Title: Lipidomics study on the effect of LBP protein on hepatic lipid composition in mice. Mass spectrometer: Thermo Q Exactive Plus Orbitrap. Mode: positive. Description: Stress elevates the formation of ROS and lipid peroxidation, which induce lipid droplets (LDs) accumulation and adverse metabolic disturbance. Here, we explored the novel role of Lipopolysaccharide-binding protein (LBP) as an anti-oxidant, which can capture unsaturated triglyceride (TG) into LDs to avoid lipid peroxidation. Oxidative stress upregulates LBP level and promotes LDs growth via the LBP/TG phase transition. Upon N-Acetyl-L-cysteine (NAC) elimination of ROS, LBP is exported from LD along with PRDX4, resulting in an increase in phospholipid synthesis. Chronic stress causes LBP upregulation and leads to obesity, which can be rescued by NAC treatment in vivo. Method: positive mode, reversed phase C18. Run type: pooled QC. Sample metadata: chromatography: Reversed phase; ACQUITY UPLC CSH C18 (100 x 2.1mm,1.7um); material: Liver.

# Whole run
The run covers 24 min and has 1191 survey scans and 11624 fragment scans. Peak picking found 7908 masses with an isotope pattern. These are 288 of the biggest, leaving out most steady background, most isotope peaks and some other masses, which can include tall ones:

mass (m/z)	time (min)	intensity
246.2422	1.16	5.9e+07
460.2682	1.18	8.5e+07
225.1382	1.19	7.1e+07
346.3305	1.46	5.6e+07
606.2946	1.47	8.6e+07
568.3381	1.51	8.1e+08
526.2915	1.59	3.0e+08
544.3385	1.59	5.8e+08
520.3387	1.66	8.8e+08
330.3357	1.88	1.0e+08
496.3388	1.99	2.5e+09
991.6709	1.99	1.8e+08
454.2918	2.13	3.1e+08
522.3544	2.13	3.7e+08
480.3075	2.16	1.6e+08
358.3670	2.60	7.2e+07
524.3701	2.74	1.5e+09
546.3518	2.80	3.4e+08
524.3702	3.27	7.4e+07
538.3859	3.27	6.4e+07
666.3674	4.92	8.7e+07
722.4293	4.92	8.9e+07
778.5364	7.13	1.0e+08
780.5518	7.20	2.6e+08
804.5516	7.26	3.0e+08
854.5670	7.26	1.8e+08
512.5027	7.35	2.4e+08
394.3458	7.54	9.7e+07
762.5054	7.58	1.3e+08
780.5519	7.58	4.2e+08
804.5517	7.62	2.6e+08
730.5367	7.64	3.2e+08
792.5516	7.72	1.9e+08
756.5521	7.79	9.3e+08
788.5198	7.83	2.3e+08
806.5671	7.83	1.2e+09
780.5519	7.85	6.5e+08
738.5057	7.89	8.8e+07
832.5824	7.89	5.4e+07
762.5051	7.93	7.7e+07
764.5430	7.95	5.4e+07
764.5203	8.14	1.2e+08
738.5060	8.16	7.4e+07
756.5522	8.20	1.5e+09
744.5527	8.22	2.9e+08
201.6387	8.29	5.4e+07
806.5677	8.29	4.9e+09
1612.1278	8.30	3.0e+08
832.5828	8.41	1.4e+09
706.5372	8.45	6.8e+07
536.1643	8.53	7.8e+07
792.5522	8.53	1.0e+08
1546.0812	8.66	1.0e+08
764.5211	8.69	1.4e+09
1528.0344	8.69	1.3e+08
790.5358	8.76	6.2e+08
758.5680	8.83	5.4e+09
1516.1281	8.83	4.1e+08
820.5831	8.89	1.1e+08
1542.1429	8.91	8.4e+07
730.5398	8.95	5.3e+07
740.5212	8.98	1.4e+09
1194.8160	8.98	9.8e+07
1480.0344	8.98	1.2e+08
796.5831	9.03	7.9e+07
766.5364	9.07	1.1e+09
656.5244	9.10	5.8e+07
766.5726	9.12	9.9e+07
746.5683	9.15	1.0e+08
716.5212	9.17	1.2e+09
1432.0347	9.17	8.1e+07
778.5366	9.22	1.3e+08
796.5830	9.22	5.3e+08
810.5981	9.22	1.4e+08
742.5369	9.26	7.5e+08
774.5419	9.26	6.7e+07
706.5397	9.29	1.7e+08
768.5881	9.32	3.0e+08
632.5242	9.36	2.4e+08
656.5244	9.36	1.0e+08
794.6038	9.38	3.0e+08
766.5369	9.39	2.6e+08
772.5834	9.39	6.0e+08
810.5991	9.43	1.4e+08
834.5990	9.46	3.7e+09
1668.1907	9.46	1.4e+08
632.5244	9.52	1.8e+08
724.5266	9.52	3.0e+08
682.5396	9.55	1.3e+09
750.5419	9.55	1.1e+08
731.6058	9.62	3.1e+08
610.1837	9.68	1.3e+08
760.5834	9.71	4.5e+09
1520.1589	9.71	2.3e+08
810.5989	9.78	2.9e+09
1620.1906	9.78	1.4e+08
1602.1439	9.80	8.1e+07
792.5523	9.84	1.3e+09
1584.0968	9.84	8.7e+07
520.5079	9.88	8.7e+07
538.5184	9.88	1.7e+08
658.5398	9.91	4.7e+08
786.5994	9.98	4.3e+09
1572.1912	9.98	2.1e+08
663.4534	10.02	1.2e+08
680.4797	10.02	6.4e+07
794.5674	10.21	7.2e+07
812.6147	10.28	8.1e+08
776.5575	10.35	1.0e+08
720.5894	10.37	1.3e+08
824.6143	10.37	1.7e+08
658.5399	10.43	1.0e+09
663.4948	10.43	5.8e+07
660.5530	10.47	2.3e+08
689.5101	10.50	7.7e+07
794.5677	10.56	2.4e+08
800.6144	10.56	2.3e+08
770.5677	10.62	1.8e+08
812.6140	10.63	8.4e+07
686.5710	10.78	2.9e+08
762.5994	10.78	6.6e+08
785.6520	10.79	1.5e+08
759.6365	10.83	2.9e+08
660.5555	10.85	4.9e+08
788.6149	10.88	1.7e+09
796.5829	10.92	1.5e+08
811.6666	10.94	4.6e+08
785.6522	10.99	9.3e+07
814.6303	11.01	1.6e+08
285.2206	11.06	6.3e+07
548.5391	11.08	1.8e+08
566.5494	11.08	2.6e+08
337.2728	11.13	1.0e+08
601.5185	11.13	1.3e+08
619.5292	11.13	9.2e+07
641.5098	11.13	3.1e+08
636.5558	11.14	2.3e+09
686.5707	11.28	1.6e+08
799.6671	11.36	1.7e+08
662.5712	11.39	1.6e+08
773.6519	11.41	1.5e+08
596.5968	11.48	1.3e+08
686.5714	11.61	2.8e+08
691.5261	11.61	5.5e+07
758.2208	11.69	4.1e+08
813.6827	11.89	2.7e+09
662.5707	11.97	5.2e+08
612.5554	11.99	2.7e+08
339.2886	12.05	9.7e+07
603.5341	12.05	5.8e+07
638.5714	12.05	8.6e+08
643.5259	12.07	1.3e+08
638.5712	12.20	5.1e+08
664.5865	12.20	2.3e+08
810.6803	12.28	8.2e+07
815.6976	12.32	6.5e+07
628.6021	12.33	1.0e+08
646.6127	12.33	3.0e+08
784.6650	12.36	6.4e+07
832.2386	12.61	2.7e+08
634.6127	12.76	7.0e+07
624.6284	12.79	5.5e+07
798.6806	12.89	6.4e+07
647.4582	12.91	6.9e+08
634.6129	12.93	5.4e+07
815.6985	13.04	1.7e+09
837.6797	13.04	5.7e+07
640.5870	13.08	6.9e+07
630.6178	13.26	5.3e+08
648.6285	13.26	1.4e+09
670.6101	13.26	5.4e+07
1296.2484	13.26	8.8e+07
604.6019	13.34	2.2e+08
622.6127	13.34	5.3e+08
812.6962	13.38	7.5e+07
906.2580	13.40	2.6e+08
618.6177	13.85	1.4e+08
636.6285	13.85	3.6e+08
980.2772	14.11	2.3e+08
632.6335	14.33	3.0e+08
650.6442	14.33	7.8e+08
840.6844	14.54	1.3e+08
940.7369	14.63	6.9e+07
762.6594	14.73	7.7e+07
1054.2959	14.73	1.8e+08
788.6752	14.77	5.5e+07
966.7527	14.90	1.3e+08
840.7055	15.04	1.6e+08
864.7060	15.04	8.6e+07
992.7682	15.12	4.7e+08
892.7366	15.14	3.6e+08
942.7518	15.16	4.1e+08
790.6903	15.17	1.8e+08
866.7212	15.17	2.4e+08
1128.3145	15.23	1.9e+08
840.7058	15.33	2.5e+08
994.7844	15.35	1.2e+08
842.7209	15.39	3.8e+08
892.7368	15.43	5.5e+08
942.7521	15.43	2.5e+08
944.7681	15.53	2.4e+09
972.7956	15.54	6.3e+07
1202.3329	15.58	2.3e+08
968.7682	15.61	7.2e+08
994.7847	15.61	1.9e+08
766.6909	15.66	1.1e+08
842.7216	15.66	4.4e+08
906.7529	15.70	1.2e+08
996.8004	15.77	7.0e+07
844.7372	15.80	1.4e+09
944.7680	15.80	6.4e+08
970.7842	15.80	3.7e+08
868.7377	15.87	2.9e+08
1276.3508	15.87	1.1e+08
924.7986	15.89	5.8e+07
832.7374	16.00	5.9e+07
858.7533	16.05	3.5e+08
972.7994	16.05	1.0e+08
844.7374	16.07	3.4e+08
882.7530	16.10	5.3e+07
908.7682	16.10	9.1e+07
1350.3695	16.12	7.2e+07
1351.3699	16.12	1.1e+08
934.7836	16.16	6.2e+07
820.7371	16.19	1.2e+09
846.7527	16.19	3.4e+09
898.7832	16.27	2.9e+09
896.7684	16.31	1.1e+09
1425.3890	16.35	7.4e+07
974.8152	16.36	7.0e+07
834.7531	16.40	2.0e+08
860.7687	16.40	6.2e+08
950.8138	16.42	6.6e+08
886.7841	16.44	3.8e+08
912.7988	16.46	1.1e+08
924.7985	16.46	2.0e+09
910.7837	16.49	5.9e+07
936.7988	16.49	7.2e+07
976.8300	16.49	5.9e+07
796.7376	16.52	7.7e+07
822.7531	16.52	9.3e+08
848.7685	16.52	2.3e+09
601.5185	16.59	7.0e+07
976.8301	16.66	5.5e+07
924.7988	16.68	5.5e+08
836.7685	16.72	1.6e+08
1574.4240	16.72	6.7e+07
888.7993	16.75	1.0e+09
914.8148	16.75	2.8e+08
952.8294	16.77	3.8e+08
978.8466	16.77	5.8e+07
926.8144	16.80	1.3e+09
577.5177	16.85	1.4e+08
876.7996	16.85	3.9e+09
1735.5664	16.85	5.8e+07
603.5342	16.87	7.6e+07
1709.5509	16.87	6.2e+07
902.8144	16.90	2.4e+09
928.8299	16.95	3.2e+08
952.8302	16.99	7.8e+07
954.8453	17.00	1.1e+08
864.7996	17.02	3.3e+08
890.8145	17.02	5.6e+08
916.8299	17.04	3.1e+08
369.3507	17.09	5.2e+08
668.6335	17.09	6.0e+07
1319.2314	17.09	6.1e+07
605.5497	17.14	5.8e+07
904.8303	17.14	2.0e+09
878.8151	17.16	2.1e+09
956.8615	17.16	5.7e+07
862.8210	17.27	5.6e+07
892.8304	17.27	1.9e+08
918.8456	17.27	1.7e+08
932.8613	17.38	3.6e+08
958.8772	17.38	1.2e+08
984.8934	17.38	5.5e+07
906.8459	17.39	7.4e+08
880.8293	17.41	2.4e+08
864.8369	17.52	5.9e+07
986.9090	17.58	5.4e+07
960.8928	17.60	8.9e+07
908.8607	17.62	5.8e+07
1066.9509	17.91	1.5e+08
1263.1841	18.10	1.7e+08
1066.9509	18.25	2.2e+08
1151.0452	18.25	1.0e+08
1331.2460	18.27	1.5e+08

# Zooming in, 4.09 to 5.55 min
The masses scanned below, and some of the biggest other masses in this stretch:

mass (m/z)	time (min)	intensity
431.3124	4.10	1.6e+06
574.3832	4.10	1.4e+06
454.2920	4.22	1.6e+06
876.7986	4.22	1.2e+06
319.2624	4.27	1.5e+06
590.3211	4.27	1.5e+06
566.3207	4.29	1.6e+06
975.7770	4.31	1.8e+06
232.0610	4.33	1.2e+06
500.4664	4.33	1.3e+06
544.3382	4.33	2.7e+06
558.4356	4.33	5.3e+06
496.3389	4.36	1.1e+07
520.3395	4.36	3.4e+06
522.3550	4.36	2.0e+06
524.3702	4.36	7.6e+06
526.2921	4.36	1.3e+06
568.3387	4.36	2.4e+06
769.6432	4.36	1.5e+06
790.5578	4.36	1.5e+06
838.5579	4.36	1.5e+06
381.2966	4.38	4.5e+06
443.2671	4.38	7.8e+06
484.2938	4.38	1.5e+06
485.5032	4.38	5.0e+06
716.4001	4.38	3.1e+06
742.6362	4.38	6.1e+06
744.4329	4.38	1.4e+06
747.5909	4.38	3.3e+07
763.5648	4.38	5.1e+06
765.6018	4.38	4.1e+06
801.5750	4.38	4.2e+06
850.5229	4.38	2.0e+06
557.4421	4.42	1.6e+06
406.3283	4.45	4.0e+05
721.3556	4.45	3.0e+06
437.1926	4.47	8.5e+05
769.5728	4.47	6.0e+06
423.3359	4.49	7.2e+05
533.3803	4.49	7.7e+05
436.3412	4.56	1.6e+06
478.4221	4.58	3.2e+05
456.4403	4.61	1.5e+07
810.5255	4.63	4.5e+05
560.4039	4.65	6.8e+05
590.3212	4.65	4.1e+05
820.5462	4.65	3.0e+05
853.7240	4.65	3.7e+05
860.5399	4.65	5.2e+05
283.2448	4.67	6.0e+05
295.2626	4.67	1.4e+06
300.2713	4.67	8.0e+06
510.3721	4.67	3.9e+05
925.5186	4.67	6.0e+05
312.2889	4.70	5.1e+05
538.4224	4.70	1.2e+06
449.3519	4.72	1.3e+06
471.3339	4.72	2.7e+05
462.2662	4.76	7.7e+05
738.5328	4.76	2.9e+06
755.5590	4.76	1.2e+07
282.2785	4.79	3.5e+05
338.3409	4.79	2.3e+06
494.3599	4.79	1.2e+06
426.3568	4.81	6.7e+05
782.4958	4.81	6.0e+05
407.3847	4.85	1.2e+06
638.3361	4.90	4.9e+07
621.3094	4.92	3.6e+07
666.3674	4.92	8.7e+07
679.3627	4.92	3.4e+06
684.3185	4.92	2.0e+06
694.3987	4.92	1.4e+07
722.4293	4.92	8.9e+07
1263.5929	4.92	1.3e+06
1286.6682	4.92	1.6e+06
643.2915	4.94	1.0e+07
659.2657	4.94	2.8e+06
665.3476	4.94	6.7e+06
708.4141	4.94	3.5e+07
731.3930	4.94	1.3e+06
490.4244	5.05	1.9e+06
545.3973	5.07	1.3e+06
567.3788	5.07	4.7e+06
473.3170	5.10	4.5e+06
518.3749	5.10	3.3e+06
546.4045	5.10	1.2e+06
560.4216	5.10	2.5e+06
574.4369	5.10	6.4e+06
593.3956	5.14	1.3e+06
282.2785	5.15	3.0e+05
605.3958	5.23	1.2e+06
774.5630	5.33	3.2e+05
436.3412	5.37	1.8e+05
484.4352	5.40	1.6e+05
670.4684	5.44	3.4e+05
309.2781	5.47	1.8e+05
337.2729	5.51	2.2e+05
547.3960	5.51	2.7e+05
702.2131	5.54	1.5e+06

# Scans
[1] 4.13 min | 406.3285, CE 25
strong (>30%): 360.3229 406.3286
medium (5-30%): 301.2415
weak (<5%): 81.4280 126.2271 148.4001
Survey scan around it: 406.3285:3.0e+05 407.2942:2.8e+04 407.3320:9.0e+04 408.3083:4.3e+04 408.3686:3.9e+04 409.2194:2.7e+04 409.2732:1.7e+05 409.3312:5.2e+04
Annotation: Tentative composition C23H45NNaO3+.
Annotated peaks: 406.3286: C23H45NNaO3+ precursor; 360.3229: C22H43NNaO+

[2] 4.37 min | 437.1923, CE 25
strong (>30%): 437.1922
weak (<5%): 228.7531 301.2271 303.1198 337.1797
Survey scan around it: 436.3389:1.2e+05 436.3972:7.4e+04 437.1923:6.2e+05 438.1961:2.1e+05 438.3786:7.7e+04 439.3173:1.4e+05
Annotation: Composition C24H30NaO6+; not identified further.
Annotated peaks: 437.1922: C24H30NaO6+ precursor; 303.1198: C15H20NaO5+
Ranked candidates for C24H30O6 [M+Na]+: CCc1ccc(C2OC3COC(c4ccc(CC)cc4)OC3C(C(O)CO)O2)cc1: 11%; Dimethyldibenzylidene sorbitol, Cc1ccc(C2OC3COC(c4ccc(C)c(C)c4)OC3C(C(O)CO)O2)cc1C: 8%; none of these: 81%

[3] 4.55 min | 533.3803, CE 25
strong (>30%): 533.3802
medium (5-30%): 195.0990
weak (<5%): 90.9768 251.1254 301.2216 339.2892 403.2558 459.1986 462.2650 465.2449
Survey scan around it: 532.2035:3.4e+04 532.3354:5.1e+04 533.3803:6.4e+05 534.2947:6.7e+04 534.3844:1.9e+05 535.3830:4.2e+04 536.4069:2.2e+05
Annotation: Tentative composition C30H54NaO6+.
Annotated peaks: 533.3802: C30H54NaO6+ precursor; 251.1254: C12H20NaO4+; 195.0990: C9H16NaO3+

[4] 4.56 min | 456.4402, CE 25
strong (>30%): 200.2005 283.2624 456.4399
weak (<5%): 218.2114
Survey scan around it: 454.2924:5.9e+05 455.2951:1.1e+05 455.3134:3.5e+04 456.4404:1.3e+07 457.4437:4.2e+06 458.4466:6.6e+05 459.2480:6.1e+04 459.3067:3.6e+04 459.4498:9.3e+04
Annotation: Tentative composition C28H58NO3+. This scan alone may not settle the call.
Annotated peaks: 456.4399: C28H58NO3+ precursor; 218.2114: C12H28NO2+; 200.2005: C12H26NO+

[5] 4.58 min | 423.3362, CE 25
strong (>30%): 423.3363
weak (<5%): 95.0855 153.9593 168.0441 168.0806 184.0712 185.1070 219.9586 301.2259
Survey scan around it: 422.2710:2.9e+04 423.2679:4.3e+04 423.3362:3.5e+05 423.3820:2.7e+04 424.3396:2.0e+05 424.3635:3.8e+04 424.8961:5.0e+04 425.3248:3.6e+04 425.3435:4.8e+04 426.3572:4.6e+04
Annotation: Tentative composition C28H43N2O+.
Annotated peaks: 423.3363: C28H43N2O+ precursor; 185.1070: C12H13N2+; 168.0806: C12H10N+; 168.0441: C11H6NO+; 95.0855: C7H11+

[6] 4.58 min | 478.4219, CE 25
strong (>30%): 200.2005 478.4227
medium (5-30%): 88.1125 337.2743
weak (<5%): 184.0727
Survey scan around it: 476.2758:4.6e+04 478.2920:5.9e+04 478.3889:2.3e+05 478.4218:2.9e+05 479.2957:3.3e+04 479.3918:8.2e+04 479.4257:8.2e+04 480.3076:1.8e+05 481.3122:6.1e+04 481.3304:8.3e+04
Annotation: Tentative composition C28H57NNaO3+. This ion alone may not settle the call.
Annotated peaks: 478.4227: C28H57NNaO3+ precursor; 200.2005: C12H26NO+; 88.1125: C5H14N+

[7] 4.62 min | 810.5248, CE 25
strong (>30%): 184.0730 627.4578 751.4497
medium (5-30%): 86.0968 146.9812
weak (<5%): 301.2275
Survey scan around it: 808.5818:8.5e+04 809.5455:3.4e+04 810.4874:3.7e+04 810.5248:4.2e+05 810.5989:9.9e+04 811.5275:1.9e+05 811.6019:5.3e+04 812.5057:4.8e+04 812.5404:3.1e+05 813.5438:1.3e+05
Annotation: Likely the lipid PS 36:2 (C42H78NO10P, [M+Na]+). This ion alone may not settle the call.
Annotated peaks: 627.4578: C39H64O4P+; 146.9812: C2H5NaO4P+; 86.0968: C5H12N+

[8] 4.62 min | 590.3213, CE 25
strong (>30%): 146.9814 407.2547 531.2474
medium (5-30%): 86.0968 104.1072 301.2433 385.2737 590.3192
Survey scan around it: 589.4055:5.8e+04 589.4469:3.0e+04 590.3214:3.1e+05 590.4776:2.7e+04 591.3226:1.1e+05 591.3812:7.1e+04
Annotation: Likely the lipid LPC 22:6 (C30H50NO7P, [M+Na]+).
Annotated peaks: 590.3192: C30H50NNaO7P+ precursor; 531.2474: C27H41NaO7P+; 407.2547: C18H41NaO6P+; 146.9814: C2H5NaO4P+; 104.1072: C5H14NO+; 86.0968: C5H12N+

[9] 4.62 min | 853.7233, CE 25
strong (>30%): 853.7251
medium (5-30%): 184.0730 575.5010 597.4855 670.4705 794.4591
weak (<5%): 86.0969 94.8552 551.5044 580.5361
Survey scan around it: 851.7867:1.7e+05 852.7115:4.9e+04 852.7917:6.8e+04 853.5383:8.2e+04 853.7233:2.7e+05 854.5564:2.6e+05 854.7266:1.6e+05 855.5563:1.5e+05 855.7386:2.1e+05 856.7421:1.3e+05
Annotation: By mass alone: 86.0969 C5H12N+.

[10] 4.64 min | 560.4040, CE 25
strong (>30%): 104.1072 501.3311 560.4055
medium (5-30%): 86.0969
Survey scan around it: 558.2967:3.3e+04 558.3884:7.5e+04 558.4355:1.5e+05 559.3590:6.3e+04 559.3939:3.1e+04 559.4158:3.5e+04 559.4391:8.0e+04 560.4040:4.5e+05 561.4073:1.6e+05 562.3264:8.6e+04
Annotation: Likely the lipid LPC O-20:0 (C28H60NO6P, [M+Na]+).
Annotated peaks: 560.4055: C28H60NNaO6P+ precursor; 501.3311: C25H51NaO6P+; 104.1072: C5H14NO+; 86.0969: C5H12N+

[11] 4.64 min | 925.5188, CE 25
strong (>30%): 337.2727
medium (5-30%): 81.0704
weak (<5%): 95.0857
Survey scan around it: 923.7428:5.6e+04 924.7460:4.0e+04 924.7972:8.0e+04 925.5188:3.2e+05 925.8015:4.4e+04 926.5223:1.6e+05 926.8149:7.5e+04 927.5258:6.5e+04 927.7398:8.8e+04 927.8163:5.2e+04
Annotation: Composition C45H83O15P2+; not identified further.

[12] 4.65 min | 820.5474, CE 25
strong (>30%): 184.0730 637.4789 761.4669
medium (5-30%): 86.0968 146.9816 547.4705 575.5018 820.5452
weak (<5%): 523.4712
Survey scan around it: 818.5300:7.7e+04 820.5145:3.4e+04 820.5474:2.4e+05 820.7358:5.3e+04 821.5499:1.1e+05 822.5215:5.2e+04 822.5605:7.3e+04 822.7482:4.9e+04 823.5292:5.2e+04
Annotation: Tentative composition C46H79NO9P+. This ion alone may not settle the call.
Annotated peaks: 820.5452: C46H79NO9P+ precursor; 523.4712: C33H63O4+; 184.0730: C5H15NO4P+; 86.0968: C5H12N+

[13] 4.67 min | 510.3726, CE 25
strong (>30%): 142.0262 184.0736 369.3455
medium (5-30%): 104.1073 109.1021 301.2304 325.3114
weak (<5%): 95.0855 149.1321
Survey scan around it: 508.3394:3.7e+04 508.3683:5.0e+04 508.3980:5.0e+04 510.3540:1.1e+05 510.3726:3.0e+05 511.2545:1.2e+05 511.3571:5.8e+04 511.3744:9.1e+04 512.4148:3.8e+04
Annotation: By mass alone: 109.1021 C8H13+, 104.1073 C5H14NO+.

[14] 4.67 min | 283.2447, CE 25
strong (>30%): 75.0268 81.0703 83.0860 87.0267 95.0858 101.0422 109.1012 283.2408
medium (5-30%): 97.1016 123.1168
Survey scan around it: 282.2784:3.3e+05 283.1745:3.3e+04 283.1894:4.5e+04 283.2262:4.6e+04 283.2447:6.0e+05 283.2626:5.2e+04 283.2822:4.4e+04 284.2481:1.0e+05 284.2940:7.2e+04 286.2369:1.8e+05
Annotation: Tentative composition C18H33O2+. The selected precursor is its M+2 isotope peak.

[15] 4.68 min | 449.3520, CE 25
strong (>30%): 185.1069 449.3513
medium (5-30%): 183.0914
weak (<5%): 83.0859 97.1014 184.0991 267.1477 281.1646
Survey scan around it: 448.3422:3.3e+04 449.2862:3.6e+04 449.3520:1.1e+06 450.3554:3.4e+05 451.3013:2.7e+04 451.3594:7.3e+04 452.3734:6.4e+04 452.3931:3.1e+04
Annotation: Likely the lipid FA 18:1 amide of n-phenyl-1,4-benzenediamine (C30H44N2O, [M+H]+).
Annotated peaks: 449.3513: C30H45N2O+ precursor; 281.1646: C18H21N2O+; 185.1069: C12H13N2+; 183.0914: C12H11N2+; 97.1014: C7H13+; 83.0859: C6H11+

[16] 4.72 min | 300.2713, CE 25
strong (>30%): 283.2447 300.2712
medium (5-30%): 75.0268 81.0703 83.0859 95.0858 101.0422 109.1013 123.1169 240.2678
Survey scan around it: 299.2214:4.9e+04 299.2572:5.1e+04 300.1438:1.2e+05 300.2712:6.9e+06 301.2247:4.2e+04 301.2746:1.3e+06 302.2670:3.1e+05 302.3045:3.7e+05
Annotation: Composition C18H38NS+; not identified further.

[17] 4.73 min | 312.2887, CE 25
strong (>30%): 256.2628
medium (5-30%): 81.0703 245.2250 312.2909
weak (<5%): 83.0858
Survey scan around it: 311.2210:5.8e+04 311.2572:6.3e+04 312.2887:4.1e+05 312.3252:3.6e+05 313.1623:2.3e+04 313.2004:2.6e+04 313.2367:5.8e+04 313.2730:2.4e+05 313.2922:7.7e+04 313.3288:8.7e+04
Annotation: Composition C19H38NO2+; not identified further. This scan alone may not settle the call.

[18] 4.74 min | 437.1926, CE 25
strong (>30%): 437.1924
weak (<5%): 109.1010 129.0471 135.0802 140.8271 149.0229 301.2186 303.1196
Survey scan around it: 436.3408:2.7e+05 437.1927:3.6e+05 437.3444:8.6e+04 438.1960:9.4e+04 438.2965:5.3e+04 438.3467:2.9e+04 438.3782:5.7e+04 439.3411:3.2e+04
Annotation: Tentative composition C24H30NaO6+.
Annotated peaks: 437.1924: C24H30NaO6+ precursor; 303.1196: C15H20NaO5+; 149.0229: C8H5O3+; 135.0802: C9H11O+; 109.1010: C8H13+
Ranked candidates for C24H30O6 [M+Na]+: Dimethyldibenzylidene sorbitol, Cc1ccc(C2OC3COC(c4ccc(C)c(C)c4)OC3C(C(O)CO)O2)cc1C: 16%; CCc1ccc(C2OC3COC(c4ccc(CC)cc4)OC3C(C(O)CO)O2)cc1: 12%; Cc1cc(C)cc(C2OC3COC(c4cc(C)cc(C)c4)OC3C(C(O)CO)O2)c1: 3%; none of these: 69%

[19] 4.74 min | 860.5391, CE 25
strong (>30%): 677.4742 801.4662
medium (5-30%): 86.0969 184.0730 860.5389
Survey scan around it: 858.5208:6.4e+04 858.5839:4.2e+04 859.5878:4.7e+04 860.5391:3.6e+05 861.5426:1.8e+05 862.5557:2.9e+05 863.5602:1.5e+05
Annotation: Likely the lipid PC 38:6;O2 (C46H80NO10P, [M+Na]+).
Annotated peaks: 860.5389: C46H80NNaO10P+ precursor; 801.4662: C43H71NaO10P+; 86.0969: C5H12N+

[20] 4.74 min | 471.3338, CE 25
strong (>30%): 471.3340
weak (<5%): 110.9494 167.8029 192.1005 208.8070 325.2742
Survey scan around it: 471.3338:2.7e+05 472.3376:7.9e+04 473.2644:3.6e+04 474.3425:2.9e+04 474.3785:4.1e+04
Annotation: Appears at about the same time as scan 15, and the two masses fit one molecule, C30H44N2O, as [M+H]+ there and [M+Na]+ here. So this ion is probably C30H44N2NaO+.

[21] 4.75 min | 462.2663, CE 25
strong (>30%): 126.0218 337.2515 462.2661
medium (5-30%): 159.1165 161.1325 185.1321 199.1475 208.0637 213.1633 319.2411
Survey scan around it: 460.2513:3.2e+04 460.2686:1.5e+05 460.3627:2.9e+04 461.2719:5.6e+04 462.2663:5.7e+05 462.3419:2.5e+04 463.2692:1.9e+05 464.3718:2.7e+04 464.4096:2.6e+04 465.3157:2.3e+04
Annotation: Tentative composition C26H40NO4S+.
Annotated peaks: 462.2661: C26H40NO4S+ precursor; 213.1633: C16H21+; 208.0637: C7H14NO4S+; 185.1321: C14H17+; 161.1325: C12H17+; 159.1165: C12H15+; 126.0218: C2H8NO3S+

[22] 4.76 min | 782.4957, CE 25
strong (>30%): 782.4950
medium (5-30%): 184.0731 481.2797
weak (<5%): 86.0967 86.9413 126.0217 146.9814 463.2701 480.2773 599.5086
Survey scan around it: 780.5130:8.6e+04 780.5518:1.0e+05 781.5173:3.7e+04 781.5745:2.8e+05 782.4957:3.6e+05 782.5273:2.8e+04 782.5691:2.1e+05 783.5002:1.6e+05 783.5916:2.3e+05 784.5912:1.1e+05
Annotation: Tentative composition C42H73NO10P+.
Annotated peaks: 782.4950: C42H73NO10P+ precursor; 463.2701: C26H39O7+; 184.0731: C5H15NO4P+; 86.0967: C5H12N+

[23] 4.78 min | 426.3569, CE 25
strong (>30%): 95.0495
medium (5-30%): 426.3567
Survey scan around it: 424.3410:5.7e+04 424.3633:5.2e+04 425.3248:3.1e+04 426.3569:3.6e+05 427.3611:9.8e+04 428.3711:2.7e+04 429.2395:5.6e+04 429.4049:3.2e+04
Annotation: Tentative composition C25H48NO4+.
Annotated peaks: 426.3567: C25H48NO4+ precursor; 95.0495: C6H7O+

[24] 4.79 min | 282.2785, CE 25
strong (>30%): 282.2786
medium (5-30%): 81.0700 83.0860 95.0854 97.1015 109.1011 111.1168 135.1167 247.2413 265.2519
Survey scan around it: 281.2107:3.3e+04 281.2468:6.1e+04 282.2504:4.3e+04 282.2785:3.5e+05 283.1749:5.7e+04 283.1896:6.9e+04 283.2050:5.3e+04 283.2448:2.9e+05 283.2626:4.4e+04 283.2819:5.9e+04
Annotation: Composition C18H36NO+; not identified further. Class: Fatty Acyls.
Annotated peaks: 282.2786: C18H36NO+ precursor; 135.1167: C10H15+; 111.1168: C8H15+; 109.1011: C8H13+; 97.1015: C7H13+; 95.0854: C7H11+; 83.0860: C6H11+; 81.0700: C6H9+

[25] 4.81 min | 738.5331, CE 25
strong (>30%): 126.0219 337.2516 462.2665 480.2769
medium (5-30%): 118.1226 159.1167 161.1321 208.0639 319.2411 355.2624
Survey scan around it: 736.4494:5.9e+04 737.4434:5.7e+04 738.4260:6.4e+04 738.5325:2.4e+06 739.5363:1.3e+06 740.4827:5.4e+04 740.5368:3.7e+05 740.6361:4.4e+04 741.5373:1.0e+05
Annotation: By mass alone: 159.1167 C12H15+, 118.1226 C6H16NO+.

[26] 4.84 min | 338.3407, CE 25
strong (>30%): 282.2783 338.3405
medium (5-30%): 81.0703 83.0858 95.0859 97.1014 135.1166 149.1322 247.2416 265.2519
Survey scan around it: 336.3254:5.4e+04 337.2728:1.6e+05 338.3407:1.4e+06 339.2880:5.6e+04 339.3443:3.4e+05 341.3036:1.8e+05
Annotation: Composition C22H44NO+; not identified further.

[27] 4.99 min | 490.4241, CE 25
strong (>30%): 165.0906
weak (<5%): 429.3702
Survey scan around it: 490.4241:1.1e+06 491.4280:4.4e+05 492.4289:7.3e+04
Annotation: Composition C31H56NO3+; not identified further. Class: Prenol lipids.
Annotated peaks: 165.0906: C10H13O2+

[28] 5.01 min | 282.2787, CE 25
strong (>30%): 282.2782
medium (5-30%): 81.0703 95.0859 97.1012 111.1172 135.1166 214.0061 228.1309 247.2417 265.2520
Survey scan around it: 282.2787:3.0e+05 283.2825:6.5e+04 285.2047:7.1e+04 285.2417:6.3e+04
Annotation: C18H35NO, [M+H]+: FA 18:1 amide or an isomer (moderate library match). (fatty acid amide).
Annotated peaks: 282.2782: C18H36NO+ precursor; 265.2520: C18H33O+; 247.2417: C18H31+; 135.1166: C10H15+; 111.1172: C8H15+; 97.1012: C7H13+; 95.0859: C7H11+

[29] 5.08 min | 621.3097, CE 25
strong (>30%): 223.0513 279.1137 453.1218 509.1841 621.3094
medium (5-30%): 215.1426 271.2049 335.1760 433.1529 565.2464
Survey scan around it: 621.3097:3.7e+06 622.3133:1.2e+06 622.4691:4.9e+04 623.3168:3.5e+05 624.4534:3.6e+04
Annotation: Ion C33H51O7P2+, likely [M+H]+ of C33H50O7P2; structure open. Class: Benzene and substituted derivatives.
Annotated peaks: 621.3094: C33H51O7P2+ precursor; 509.1841: C25H35O7P2+; 453.1218: C21H27O7P2+; 335.1760: C12H33O6P2+; 279.1137: C8H25O6P2+; 215.1426: C15H19O+

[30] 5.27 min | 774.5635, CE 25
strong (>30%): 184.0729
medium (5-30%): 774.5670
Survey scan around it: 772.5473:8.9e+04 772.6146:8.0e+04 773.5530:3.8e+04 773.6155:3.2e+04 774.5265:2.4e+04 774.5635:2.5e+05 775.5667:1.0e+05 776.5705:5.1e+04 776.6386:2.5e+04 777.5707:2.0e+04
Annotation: Likely the lipid PC 34:2;O (C42H80NO9P, [M+H]+).
Annotated peaks: 774.5670: C42H81NO9P+ precursor; 184.0729: C5H15NO4P+

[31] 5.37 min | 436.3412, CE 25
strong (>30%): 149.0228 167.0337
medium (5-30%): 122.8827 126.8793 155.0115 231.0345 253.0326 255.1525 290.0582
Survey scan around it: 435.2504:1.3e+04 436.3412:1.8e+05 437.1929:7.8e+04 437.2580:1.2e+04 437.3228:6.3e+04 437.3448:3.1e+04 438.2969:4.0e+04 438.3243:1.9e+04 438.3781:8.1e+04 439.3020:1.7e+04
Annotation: Tentative composition C26H46NO4+.

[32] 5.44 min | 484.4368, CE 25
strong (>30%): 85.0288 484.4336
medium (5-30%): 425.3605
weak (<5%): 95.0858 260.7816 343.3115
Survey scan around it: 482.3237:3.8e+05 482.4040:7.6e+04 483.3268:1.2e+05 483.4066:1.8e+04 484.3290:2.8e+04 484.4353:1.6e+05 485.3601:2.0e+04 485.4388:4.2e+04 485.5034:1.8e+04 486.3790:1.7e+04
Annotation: Candidate ion formulas, none certain: C29H58NO4+, score 0.15. By mass alone: 85.0288 C4H5O2+.

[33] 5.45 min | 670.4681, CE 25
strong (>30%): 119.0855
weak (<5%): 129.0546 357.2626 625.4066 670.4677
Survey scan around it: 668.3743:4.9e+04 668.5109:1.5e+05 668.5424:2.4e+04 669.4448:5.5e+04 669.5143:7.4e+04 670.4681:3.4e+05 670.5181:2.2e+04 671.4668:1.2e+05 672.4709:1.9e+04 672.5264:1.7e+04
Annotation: Tentative composition C40H64NO7+.
Annotated peaks: 670.4677: C40H64NO7+ precursor; 129.0546: C6H9O3+; 119.0855: C9H11+

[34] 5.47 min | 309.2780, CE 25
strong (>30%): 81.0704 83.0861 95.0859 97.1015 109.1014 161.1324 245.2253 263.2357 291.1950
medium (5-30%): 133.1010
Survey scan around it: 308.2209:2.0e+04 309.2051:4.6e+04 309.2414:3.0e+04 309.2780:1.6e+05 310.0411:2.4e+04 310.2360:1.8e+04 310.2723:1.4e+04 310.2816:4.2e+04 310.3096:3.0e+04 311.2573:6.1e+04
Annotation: Composition C20H37O2+; not identified further. Class: Fatty Acyls.
Annotated peaks: 161.1324: C12H17+; 133.1010: C10H13+; 109.1014: C8H13+; 97.1015: C7H13+; 95.0859: C7H11+; 83.0861: C6H11+; 81.0704: C6H9+

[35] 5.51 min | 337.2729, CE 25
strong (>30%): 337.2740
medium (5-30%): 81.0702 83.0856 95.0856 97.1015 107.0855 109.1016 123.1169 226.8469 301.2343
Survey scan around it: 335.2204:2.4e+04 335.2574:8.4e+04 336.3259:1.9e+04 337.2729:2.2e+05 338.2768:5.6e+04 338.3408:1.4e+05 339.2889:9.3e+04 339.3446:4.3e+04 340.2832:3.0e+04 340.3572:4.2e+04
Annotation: Composition C21H37O3+; not identified further. May be an in-source fragment.
Annotated peaks: 337.2740: C21H37O3+ precursor; 123.1169: C9H15+; 109.1016: C8H13+; 107.0855: C8H11+; 97.1015: C7H13+; 95.0856: C7H11+; 83.0856: C6H11+; 81.0702: C6H9+

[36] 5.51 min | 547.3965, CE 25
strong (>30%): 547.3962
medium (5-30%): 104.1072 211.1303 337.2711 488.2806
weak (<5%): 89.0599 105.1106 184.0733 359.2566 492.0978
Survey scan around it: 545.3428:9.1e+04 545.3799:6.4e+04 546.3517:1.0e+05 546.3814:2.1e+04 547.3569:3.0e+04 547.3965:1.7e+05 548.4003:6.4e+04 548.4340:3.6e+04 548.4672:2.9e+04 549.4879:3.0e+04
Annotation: By mass alone: 104.1072 C5H14NO+, 89.0599 C4H9O2+.

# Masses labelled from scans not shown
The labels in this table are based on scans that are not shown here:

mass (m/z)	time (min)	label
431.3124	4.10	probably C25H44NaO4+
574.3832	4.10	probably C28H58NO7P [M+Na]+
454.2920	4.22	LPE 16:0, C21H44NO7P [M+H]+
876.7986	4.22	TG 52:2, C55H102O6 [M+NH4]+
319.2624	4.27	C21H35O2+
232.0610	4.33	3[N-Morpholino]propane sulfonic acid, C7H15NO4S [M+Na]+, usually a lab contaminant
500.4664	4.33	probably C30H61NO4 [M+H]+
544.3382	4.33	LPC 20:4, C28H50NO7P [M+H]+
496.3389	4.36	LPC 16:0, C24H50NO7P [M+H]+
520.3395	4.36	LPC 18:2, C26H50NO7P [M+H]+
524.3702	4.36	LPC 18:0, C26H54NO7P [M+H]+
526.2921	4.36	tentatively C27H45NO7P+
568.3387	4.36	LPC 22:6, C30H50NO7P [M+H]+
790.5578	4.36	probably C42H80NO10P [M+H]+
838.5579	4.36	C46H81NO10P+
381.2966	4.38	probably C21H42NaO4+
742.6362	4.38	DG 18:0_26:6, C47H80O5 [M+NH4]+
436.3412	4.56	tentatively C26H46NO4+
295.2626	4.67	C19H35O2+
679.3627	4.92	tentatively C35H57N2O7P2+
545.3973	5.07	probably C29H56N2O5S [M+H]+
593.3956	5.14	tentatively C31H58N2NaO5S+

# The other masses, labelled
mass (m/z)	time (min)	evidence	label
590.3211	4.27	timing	probably [M+Na]+ of the molecule that gives 568.3387 (LPC 22:6)
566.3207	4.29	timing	probably [M+Na]+ of the molecule that gives 544.3382 (LPC 20:4)
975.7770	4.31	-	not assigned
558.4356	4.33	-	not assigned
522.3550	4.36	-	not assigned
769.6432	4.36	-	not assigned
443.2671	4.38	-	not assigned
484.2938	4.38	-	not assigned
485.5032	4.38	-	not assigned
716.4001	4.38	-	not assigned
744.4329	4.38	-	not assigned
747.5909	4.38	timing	probably [M+Na]+ of the molecule that gives 742.6362 (DG 18:0_26:6)
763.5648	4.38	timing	probably [M+K]+ of the molecule that gives 742.6362 (DG 18:0_26:6)
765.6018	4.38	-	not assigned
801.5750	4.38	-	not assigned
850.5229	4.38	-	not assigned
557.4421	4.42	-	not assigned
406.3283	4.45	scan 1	tentatively C23H45NNaO3+
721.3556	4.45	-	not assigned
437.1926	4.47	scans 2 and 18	C24H30NaO6+
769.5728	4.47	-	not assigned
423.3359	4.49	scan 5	tentatively C28H43N2O+
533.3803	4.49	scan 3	tentatively C30H54NaO6+
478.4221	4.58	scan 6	tentatively C28H57NNaO3+
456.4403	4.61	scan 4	tentatively C28H58NO3+
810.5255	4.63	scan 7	likely PS 36:2, C42H78NO10P [M+Na]+
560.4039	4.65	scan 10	likely LPC O-20:0, C28H60NO6P [M+Na]+
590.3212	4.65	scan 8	likely LPC 22:6, C30H50NO7P [M+Na]+
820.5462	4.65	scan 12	tentatively C46H79NO9P+
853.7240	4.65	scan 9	not assigned
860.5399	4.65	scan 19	likely PC 38:6;O2, C46H80NO10P [M+Na]+
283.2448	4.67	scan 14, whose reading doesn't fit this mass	not assigned
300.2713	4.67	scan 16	probably C18H38NS+
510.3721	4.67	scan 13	not assigned
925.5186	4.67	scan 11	probably C45H83O15P2+
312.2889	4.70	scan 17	probably C19H38NO2+
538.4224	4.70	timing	probably [M+H]+ of the molecule that gives 560.4039 (likely LPC O-20:0)
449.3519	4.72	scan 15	likely FA 18:1 amide of n-phenyl-1,4-benzenediamine, C30H44N2O [M+H]+
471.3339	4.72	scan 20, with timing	probably [M+Na]+ of the molecule that gives 449.3519 (likely FA 18:1 amide of n-phenyl-1,4-benzenediamine)
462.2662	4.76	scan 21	tentatively C26H40NO4S+
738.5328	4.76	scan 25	not assigned
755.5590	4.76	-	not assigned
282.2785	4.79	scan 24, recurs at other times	C18H36NO+ (perhaps background, or a peak's tail)
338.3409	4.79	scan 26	probably C22H44NO+
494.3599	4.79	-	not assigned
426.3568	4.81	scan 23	tentatively C25H48NO4+
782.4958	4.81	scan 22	tentatively C42H73NO10P+
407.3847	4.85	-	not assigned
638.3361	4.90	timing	probably [M+NH4]+ of the molecule that gives 621.3094 (C33H50O7P2)
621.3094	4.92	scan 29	probably C33H50O7P2 [M+H]+
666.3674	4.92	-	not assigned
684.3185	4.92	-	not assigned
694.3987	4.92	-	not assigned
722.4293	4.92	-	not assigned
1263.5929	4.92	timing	probably [2M+Na]+ of the molecule that gives 621.3094 (C33H50O7P2)
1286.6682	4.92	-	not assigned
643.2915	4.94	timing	probably [M+Na]+ of the molecule that gives 621.3094 (C33H50O7P2)
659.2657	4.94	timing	probably [M+K]+ of the molecule that gives 621.3094 (C33H50O7P2)
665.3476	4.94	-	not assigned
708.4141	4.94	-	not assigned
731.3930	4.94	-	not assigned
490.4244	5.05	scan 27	C31H56NO3+
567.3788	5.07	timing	probably [M+Na]+ of the molecule that gives 545.3973 (C29H56N2O5S)
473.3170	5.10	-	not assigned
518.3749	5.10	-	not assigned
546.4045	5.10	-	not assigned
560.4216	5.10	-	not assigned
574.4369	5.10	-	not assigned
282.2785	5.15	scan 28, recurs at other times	tentatively FA 18:1 amide or an isomer, C18H35NO [M+H]+, usually a lab contaminant (perhaps background, or a peak's tail)
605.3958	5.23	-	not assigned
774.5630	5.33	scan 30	likely PC 34:2;O, C42H80NO9P [M+H]+
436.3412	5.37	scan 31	tentatively C26H46NO4+
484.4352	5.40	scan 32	not assigned
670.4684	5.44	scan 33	tentatively C40H64NO7+
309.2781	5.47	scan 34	C20H37O2+
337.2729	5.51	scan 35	C21H37O3+
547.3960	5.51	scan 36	not assigned
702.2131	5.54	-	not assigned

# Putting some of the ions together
- At 4.33 min, 2 masses probably come from one molecule, LPC 20:4 (C28H50NO7P): 544.3382 [M+H]+ and 566.3207 [M+Na]+.
- At 4.36 min, 2 masses probably come from one molecule, LPC 22:6 (C30H50NO7P): 568.3387 [M+H]+ and 590.3211 [M+Na]+.
- At 4.38 min, 3 masses probably come from one molecule, DG 18:0_26:6 (C47H80O5): 742.6362 [M+NH4]+, 747.5909 [M+Na]+ and 763.5648 [M+K]+.
- At 4.65 min, 2 masses probably come from one molecule, likely LPC O-20:0 (C28H60NO6P): 560.4039 [M+Na]+ and 538.4224 [M+H]+.
- At 4.72 min, 2 masses probably come from one molecule, likely FA 18:1 amide of n-phenyl-1,4-benzenediamine (C30H44N2O): 449.3519 [M+H]+ and 471.3339 [M+Na]+.
- At 4.92 min, 5 masses probably come from one molecule, C33H50O7P2: 621.3094 [M+H]+, 643.2915 [M+Na]+, 638.3361 [M+NH4]+, 659.2657 [M+K]+ and 1263.5929 [2M+Na]+.
- At 5.07 min, 2 masses probably come from one molecule, C29H56N2O5S: 545.3973 [M+H]+ and 567.3788 [M+Na]+.